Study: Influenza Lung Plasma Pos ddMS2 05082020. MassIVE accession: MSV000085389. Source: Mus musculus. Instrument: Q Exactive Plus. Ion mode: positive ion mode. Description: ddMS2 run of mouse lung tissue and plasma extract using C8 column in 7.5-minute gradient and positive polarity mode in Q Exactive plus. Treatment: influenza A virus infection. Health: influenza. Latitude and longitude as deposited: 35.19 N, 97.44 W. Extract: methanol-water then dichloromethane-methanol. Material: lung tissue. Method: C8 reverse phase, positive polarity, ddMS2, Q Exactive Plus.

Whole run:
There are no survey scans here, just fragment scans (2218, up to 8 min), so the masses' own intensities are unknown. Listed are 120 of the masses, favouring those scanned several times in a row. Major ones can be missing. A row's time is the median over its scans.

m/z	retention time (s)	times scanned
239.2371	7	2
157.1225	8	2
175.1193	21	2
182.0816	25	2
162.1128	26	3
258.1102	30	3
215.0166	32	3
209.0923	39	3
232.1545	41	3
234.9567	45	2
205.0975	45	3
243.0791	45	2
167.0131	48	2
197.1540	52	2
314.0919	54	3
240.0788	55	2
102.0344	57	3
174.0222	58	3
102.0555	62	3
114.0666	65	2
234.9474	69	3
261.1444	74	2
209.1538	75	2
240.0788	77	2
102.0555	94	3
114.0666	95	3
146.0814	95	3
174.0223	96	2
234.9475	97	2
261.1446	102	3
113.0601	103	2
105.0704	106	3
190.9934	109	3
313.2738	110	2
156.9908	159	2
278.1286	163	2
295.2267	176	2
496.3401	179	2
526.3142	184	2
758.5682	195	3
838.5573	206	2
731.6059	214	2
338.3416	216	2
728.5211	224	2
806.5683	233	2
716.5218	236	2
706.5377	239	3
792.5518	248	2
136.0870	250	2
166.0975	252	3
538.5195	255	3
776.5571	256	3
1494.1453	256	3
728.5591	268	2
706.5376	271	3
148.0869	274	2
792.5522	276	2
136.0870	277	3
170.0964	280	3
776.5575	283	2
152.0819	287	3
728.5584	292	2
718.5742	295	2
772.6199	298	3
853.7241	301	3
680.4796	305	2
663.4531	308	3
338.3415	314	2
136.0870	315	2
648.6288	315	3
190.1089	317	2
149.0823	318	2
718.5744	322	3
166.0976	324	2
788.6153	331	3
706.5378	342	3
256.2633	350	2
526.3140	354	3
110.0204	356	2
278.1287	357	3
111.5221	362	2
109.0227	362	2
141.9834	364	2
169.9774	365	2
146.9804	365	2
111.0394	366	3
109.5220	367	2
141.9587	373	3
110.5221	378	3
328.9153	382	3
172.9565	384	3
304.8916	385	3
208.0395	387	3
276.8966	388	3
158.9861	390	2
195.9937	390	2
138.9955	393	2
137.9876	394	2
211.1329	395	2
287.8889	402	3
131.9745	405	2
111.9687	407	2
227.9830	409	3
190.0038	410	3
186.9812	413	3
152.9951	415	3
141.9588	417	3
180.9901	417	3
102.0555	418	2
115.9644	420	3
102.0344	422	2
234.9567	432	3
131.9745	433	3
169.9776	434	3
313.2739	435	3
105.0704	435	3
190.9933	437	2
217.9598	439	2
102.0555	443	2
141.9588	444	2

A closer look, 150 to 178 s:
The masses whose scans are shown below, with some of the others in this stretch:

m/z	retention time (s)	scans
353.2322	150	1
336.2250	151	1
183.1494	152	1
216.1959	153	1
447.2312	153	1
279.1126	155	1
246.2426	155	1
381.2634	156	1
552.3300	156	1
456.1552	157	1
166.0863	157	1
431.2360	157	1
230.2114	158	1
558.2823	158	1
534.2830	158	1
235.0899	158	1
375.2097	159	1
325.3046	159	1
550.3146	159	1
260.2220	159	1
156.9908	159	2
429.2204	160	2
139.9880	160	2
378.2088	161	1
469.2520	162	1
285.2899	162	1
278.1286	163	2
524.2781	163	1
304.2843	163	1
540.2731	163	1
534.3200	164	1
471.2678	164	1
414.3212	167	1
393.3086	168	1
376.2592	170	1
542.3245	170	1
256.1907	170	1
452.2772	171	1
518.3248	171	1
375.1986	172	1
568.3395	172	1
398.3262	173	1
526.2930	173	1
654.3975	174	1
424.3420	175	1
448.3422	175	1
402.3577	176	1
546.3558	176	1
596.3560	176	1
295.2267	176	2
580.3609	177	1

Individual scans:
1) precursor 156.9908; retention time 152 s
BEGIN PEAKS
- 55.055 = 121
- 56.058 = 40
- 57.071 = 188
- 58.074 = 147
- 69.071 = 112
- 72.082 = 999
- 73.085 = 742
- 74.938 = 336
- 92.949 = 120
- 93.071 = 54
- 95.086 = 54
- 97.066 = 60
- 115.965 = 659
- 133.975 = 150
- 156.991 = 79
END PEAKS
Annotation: No confident formula. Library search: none.

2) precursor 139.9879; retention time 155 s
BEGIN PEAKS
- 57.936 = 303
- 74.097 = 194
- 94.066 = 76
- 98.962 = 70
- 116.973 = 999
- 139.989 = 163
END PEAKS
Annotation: Reads as inorganic or metal-containing ion. This scan alone may not settle the call.

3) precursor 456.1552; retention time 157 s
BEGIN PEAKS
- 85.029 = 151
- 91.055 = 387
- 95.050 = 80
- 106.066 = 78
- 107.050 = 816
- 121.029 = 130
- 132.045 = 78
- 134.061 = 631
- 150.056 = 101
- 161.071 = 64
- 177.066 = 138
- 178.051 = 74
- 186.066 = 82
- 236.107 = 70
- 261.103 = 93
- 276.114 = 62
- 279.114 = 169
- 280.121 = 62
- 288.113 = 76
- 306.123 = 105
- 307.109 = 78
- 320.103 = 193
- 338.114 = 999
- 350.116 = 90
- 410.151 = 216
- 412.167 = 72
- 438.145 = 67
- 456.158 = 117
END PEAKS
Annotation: Ion formula probably C26H22N3O5+.
Annotated peaks: 85.029 C4H5O2+; 91.055 C7H7+; 95.050 C6H7O+; 106.066 C7H8N+; 107.050 C7H7O+; 121.029 C7H5O2+; 132.045 C8H6NO+; 134.061 C8H8NO+; 150.056 C8H8NO2+; 161.071 C9H9N2O+; 177.066 C9H9N2O2+; 178.051 C9H8NO3+; 261.103 C17H13N2O+ loss of C9H9NO4; 276.114 C17H14N3O+ loss of C9H8O4; 279.114 C17H15N2O2+ loss of C9H7NO3; 307.109 C18H15N2O3+ loss of C8H7NO2; 338.114 C18H16N3O4+ loss of C8H6O; 350.116 C19H16N3O4+ loss of C7H6O; 410.151 C25H20N3O3+ loss of CH2O2; 412.167 C25H22N3O3+ loss of CO2; 438.145 C26H20N3O4+ loss of H2O; 456.158 precursor

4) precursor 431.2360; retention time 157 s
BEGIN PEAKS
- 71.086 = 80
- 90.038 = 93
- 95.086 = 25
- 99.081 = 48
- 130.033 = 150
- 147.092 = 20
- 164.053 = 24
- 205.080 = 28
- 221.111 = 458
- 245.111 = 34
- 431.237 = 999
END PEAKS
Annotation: Candidate ion formulas, none certain: C24H35N2O3S+, score 0.79. Top candidate: [M+H]+ of C24H34N2O3S. If C24H35N2O3S+: assigned ions: 245.111 C14H17N2S+, 221.111 C12H17N2S+, 205.080 C11H13N2S+, 164.053 C9H10NS+, 147.092 C9H11N2+, 130.033 C5H8NOS+, 99.081 C6H11O+, 95.086 C7H11+, 90.038 C3H8NS+, 71.086 C5H11+. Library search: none.

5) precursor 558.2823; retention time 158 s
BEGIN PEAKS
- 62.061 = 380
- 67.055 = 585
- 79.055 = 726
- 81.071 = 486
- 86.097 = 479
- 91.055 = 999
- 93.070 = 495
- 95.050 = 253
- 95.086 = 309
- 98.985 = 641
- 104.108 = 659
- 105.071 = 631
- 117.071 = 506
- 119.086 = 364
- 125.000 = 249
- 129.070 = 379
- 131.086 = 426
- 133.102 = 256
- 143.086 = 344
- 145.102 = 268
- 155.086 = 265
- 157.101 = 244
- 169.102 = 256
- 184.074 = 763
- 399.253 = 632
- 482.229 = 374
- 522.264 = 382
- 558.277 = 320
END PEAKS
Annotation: Neutral losses: 2 H2O to 522.264. Candidate ion formulas, none certain: C27H45NO9P+, score 0.68. Top candidate: [M+H]+ of C27H44NO9P. If C27H45NO9P+: assigned product ions: 522.264 C27H41NO7P+, 399.253 C18H40O7P+, 184.074 C5H15NO4P+, 169.102 C13H13+, 157.101 C12H13+, 155.086 C12H11+, 145.102 C11H13+, 143.086 C11H11+, 133.102 C10H13+, 131.086 C10H11+, 129.070 C10H9+, 125.000 C2H6O4P+, 119.086 C9H11+, 117.071 C9H9+, 105.071 C8H9+, 104.108 C5H14NO+, 98.985 H4O4P+, 95.086 C7H11+, 95.050 C6H7O+, 93.070 C7H9+, 91.055 C7H7+, 86.097 C5H12N+, 81.071 C6H9+, 79.055 C6H7+, 67.055 C5H7+, 62.061 C2H8NO+. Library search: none.

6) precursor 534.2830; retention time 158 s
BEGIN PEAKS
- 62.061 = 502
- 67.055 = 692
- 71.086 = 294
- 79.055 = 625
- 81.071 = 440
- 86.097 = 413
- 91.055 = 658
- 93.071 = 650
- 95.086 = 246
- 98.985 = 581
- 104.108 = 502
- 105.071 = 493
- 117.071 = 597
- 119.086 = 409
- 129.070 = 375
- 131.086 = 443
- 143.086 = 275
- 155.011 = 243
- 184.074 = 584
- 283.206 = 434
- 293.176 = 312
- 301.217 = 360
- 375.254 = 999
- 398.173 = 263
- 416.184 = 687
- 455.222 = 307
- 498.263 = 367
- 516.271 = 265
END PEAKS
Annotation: Ion formula probably C25H45NO9P+.
Annotated peaks: 62.061 C2H8NO+; 67.055 C5H7+; 71.086 C5H11+; 79.055 C6H7+; 81.071 C6H9+; 86.097 C5H12N+; 91.055 C7H7+; 93.071 C7H9+; 95.086 C7H11+; 98.985 H4O4P+; 104.108 C5H14NO+; 105.071 C8H9+; 117.071 C9H9+; 119.086 C9H11+; 129.070 C10H9+; 131.086 C10H11+; 143.086 C11H11+; 155.011 C3H8O5P+; 184.074 C5H15NO4P+; 293.176 C17H25O4+; 301.217 C20H29O2+; 375.254 C23H35O4+; 416.184 C19H31NO7P+ loss of C6H14O2; 455.222 C23H36O7P+; 498.263 C25H41NO7P+ loss of 2 H2O

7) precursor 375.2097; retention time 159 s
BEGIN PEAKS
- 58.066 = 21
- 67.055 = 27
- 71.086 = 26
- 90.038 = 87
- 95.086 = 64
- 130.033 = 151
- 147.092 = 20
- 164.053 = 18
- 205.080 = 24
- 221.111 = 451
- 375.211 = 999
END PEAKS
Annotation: Candidate ion formulas, none certain: C21H31N2O2S+, score 0.82. Top candidate: [M+H]+ of C21H30N2O2S. If C21H31N2O2S+: assigned ions: 221.111 C12H17N2S+, 205.080 C11H13N2S+, 164.053 C9H10NS+, 147.092 C9H11N2+, 130.033 C5H8NOS+, 95.086 C7H11+, 90.038 C3H8NS+, 71.086 C5H11+, 67.055 C5H7+, 58.066 C3H8N+. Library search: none.

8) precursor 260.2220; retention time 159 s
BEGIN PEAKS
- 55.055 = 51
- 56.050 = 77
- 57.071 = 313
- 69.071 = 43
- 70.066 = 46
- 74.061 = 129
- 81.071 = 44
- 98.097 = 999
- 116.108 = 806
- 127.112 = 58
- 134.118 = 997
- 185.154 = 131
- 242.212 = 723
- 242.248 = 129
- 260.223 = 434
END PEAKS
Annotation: Tentatively N,N-bis(2-hydroxypropyl)octanamide, CCCCCCCC(=O)N(CC(C)O)CC(C)O (C14H29NO3, [M+H]+). Likely class: Fatty Acyls.
Annotated peaks: 55.055 C4H7+; 56.050 C3H6N+; 57.071 C4H9+; 69.071 C5H9+ loss of C9H21NO3; 70.066 C4H8N+ loss of C10H22O3; 74.061 C3H8NO+ loss of C11H22O2; 81.071 C6H9+; 98.097 C6H12N+ loss of C8H18O3; 116.108 C6H14NO+ loss of C8H16O2; 127.112 C8H15O+ loss of C6H15NO2; 134.118 C6H16NO2+ loss of C8H14O; 185.154 C11H21O2+ loss of C3H9NO; 242.212 C14H28NO2+ loss of H2O; 260.223 precursor
Possible structures for C14H29NO3 [M+H]+ (probability): N,N-bis(2-hydroxypropyl)octanamide, CCCCCCCC(=O)N(CC(C)O)CC(C)O, p=0.66; other, p=0.34

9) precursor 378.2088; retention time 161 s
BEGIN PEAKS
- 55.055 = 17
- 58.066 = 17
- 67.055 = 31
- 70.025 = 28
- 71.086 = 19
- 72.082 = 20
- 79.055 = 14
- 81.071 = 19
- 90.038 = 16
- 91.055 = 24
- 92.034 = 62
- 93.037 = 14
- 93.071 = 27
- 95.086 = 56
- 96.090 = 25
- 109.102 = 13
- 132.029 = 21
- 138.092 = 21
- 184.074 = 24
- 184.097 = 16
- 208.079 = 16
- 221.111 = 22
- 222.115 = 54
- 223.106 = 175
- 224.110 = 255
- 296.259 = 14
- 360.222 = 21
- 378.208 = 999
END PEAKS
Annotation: Low-mass fragments fit 138.092 C8H12NO+, 95.086 C7H11+, 93.071 C7H9+, 91.055 C7H7+, 81.071 C6H9+, 79.055 C6H7+, 72.082 C4H10N+, 71.086 C5H11+, 67.055 C5H7+, 58.066 C3H8N+, 55.055 C4H7+. No confident formula. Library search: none.

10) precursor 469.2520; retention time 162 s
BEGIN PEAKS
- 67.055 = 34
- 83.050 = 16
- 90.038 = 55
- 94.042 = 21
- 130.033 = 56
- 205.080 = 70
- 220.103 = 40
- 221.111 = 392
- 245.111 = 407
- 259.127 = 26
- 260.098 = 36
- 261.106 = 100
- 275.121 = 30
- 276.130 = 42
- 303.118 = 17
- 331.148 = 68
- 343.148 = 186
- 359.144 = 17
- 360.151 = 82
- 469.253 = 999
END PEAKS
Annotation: Candidate ion formulas, none certain: C27H37N2O3S+, score 0.65. Top candidate: [M+H]+ of C27H36N2O3S. If C27H37N2O3S+: assigned ions: 359.144 C19H23N2O3S+, 343.148 C19H23N2O2S+, 331.148 C18H23N2O2S+, 303.118 C16H19N2O2S+, 261.106 C14H17N2OS+, 259.127 C15H19N2S+, 245.111 C14H17N2S+, 221.111 C12H17N2S+, 205.080 C11H13N2S+, 130.033 C5H8NOS+, 90.038 C3H8NS+, 83.050 C5H7O+, 67.055 C5H7+. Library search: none.

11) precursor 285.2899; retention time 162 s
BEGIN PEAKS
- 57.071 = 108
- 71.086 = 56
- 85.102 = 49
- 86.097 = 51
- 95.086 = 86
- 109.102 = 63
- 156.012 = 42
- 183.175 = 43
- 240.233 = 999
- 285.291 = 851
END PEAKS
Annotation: Level 3: C17H36N2O | [M+H]+ | N-[3-(Dimethylamino)propyl]dodecanamide or isomer | CCCCCCCCCCCC(=O)NCCCN(C)C Branching and double-bond position are not determined by this spectrum.
Annotated peaks: 57.071 C4H9+; 71.086 C5H11+; 85.102 C6H13+; 86.097 C5H12N+ loss of C12H25NO; 95.086 C7H11+; 109.102 C8H13+; 183.175 C12H23O+ loss of C5H14N2; 240.233 C15H30NO+ loss of C2H7N; 285.291 precursor

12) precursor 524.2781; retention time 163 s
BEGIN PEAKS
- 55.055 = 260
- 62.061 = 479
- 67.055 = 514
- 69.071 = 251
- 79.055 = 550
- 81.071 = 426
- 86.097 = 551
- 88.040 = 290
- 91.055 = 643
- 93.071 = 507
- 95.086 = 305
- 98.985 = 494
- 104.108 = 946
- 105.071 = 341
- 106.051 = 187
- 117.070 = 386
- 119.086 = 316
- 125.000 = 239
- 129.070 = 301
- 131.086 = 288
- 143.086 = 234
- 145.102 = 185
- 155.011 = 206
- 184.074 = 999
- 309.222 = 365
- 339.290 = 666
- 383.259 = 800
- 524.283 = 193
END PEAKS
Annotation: Candidate ion formulas, none certain: C27H43NO7P+, score 0.72. Top candidate: [M+H]+ of C27H42NO7P. If C27H43NO7P+: assigned ions: 339.290 C21H39O3+, 184.074 C5H15NO4P+, 155.011 C3H8O5P+, 145.102 C11H13+, 143.086 C11H11+, 131.086 C10H11+, 129.070 C10H9+, 125.000 C2H6O4P+, 119.086 C9H11+, 117.070 C9H9+, 106.051 C3H8NO3+, 105.071 C8H9+, 104.108 C5H14NO+, 98.985 H4O4P+, 95.086 C7H11+, 93.071 C7H9+, 91.055 C7H7+, 88.040 C3H6NO2+, 86.097 C5H12N+, 81.071 C6H9+, 79.055 C6H7+, 69.071 C5H9+, 67.055 C5H7+, 62.061 C2H8NO+, 55.055 C4H7+. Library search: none.

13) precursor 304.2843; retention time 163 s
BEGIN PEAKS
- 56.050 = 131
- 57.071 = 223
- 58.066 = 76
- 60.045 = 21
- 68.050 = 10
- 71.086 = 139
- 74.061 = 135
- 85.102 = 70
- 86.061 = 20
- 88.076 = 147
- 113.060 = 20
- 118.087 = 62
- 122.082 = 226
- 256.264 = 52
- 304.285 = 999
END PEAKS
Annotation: C17H38NO3+; most likely C17H37NO3 as [M+H]+. No structure assigned.
Annotated peaks: 56.050 C3H6N+; 57.071 C4H9+; 58.066 C3H8N+; 60.045 C2H6NO+; 68.050 C4H6N+; 71.086 C5H11+; 74.061 C3H8NO+; 85.102 C6H13+; 86.061 C4H8NO+; 88.076 C4H10NO+; 113.060 C6H9O2+; 118.087 C5H12NO2+ loss of C12H26O; 122.082 C4H12NO3+ loss of C13H26; 304.285 precursor
Possible structures for C17H37NO3 [M+H]+ (probability): N,N-bis(2-hydroxyethyl)tridecan-1-amine oxide, CCCCCCCCCCCCC[N+]([O-])(CCO)CCO, p=0.49; other, p=0.51

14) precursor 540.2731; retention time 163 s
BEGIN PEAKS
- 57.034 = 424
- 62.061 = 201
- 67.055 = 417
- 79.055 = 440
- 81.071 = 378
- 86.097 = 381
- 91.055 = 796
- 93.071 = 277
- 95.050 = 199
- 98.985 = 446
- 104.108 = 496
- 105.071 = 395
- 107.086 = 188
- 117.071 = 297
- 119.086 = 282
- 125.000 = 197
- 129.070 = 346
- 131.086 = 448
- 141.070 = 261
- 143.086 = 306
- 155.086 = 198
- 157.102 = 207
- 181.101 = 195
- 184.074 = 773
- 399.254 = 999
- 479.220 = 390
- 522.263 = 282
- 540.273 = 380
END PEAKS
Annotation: Candidate ion formulas, none certain: C27H43NO8P+, score 0.84; C32H39NNaO5+, score 0.10. Top candidate: [M+H]+ of C27H42NO8P. If C27H43NO8P+: fragments: 522.263 C27H41NO7P+, 479.220 C25H36O7P+, 184.074 C5H15NO4P+, 181.101 C14H13+, 157.102 C12H13+, 155.086 C12H11+, 143.086 C11H11+, 141.070 C11H9+, 131.086 C10H11+, 129.070 C10H9+, 125.000 C2H6O4P+, 119.086 C9H11+, 117.071 C9H9+, 107.086 C8H11+, 105.071 C8H9+, 104.108 C5H14NO+, 98.985 H4O4P+, 95.050 C6H7O+, 93.071 C7H9+, 91.055 C7H7+, 86.097 C5H12N+, 81.071 C6H9+, 79.055 C6H7+, 67.055 C5H7+, 62.061 C2H8NO+, 57.034 C3H5O+. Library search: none.

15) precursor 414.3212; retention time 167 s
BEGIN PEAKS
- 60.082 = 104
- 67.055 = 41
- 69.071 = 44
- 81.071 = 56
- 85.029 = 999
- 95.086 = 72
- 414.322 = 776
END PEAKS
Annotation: Level 3: CAR 16:1;O | C23H43NO5 | [M+H]+. Only the carbons, unsaturation and extra oxygens of the chain are known.
Annotated peaks: 60.082 C3H10N+; 67.055 C5H7+; 69.071 C5H9+; 81.071 C6H9+; 85.029 C4H5O2+; 95.086 C7H11+; 414.322 precursor

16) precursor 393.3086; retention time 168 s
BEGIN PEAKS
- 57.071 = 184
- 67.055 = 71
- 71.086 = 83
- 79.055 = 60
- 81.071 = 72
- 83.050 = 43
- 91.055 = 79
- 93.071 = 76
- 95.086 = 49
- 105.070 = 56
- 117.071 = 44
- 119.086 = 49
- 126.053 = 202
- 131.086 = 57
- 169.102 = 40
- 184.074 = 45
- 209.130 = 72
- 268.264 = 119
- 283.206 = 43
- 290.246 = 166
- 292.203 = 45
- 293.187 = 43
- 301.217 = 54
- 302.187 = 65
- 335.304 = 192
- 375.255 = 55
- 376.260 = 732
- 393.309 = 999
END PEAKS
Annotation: Ion formula C21H42N2NaO3+; adduct and structure open. Another ion of the same compound would help confirm this.

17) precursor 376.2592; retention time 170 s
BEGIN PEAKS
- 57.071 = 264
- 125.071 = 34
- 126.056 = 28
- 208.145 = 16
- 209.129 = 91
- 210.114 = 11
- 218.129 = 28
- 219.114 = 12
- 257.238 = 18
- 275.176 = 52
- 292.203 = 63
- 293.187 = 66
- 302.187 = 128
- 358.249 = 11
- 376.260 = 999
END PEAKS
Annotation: Ion formula C21H34N3O3+; adduct and structure open. Likely class: Benzene and substituted derivatives.
Annotated peaks: 57.071 C4H9+; 125.071 C6H9N2O+; 126.056 C6H8NO2+; 208.145 C11H18N3O+ loss of C10H16O2; 209.129 C11H17N2O2+ loss of C10H17NO; 210.114 C11H16NO3+ loss of C10H18N2; 218.129 C12H16N3O+ loss of C9H18O2; 219.114 C12H15N2O2+ loss of C9H19NO; 275.176 C16H23N2O2+ loss of C5H11NO; 292.203 C16H26N3O2+ loss of C5H8O; 293.187 C16H25N2O3+ loss of C5H9N; 302.187 C17H24N3O2+ loss of C4H10O; 376.260 precursor

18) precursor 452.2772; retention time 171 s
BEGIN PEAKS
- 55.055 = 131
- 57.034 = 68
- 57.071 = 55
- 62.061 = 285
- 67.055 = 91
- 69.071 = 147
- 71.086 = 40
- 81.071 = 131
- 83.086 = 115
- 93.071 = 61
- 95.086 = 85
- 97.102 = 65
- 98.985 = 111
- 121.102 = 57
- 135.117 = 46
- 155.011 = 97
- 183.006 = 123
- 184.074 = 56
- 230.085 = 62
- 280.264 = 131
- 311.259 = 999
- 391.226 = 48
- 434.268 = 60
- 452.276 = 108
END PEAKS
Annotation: Elutes with scan 15, and the two masses fit one molecule, C23H43NO5, as [M+H]+ there and [M+K]+ here. From this scan alone: Ion formula C21H43NO7P+; adduct and structure open. Likely class: Glycerophospholipids.
Annotated peaks: 55.055 C4H7+; 57.034 C3H5O+; 57.071 C4H9+; 62.061 C2H8NO+; 67.055 C5H7+; 69.071 C5H9+; 71.086 C5H11+; 81.071 C6H9+; 83.086 C6H11+; 93.071 C7H9+; 95.086 C7H11+; 97.102 C7H13+; 98.985 H4O4P+; 121.102 C9H13+; 135.117 C10H15+; 155.011 C3H8O5P+; 183.006 C4H8O6P+; 184.074 C5H15NO4P+; 280.264 C18H34NO+ loss of C3H9O6P; 311.259 C19H35O3+ loss of C2H8NO4P; 391.226 C19H36O6P+ loss of C2H7NO; 434.268 C21H41NO6P+ loss of H2O; 452.276 precursor

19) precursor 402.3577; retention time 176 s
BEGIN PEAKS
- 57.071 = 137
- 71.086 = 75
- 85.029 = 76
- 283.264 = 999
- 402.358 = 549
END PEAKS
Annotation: Ion formula C23H48NO4+; adduct and structure open.
Annotated peaks: 57.071 C4H9+; 71.086 C5H11+; 85.029 C4H5O2+; 283.264 C18H35O2+ loss of C5H13NO2; 402.358 precursor

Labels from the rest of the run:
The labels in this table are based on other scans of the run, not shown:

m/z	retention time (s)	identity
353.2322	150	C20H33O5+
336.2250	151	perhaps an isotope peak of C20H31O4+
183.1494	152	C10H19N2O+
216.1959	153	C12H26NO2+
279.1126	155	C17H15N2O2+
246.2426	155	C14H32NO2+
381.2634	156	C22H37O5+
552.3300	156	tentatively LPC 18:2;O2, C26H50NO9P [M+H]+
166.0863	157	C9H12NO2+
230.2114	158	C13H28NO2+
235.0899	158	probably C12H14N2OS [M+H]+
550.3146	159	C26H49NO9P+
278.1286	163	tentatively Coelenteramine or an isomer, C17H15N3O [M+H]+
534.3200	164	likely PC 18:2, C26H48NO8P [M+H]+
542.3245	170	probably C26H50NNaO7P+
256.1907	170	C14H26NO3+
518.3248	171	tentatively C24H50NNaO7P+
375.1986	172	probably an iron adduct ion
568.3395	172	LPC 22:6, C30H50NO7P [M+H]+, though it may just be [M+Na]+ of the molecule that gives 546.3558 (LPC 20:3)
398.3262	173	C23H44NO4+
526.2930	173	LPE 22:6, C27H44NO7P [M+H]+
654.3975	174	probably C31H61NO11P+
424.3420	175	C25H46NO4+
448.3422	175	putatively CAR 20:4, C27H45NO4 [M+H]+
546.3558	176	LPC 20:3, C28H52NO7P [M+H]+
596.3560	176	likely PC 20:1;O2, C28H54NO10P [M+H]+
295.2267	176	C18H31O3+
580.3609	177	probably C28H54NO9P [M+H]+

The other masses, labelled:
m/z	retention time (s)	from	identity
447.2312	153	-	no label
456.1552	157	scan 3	tentatively C26H22N3O5+
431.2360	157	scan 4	no label
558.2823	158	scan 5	no label
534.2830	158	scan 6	tentatively C25H45NO9P+
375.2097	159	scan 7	no label
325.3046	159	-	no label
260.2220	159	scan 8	tentatively N,N-bis(2-hydroxypropyl)octanamide, C14H29NO3 [M+H]+, usually a lab contaminant
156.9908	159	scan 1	no label
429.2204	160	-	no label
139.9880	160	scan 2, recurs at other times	probably an inorganic or metal-containing ion (perhaps background, or a peak's tail)
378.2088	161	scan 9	no label
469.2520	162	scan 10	no label
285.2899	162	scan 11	tentatively N-[3-(Dimethylamino)propyl]dodecanamide or an isomer, C17H36N2O [M+H]+, usually a lab contaminant
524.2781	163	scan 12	no label
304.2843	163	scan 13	probably C17H37NO3 [M+H]+
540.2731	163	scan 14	no label
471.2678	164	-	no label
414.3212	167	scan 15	CAR 16:1;O, C23H43NO5 [M+H]+
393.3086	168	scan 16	probably C21H42N2NaO3+
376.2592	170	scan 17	C21H34N3O3+
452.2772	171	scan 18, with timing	C21H43NO7P+, though it may just be [M+K]+ of the molecule that gives 414.3212 (CAR 16:1;O)
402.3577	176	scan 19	C23H48NO4+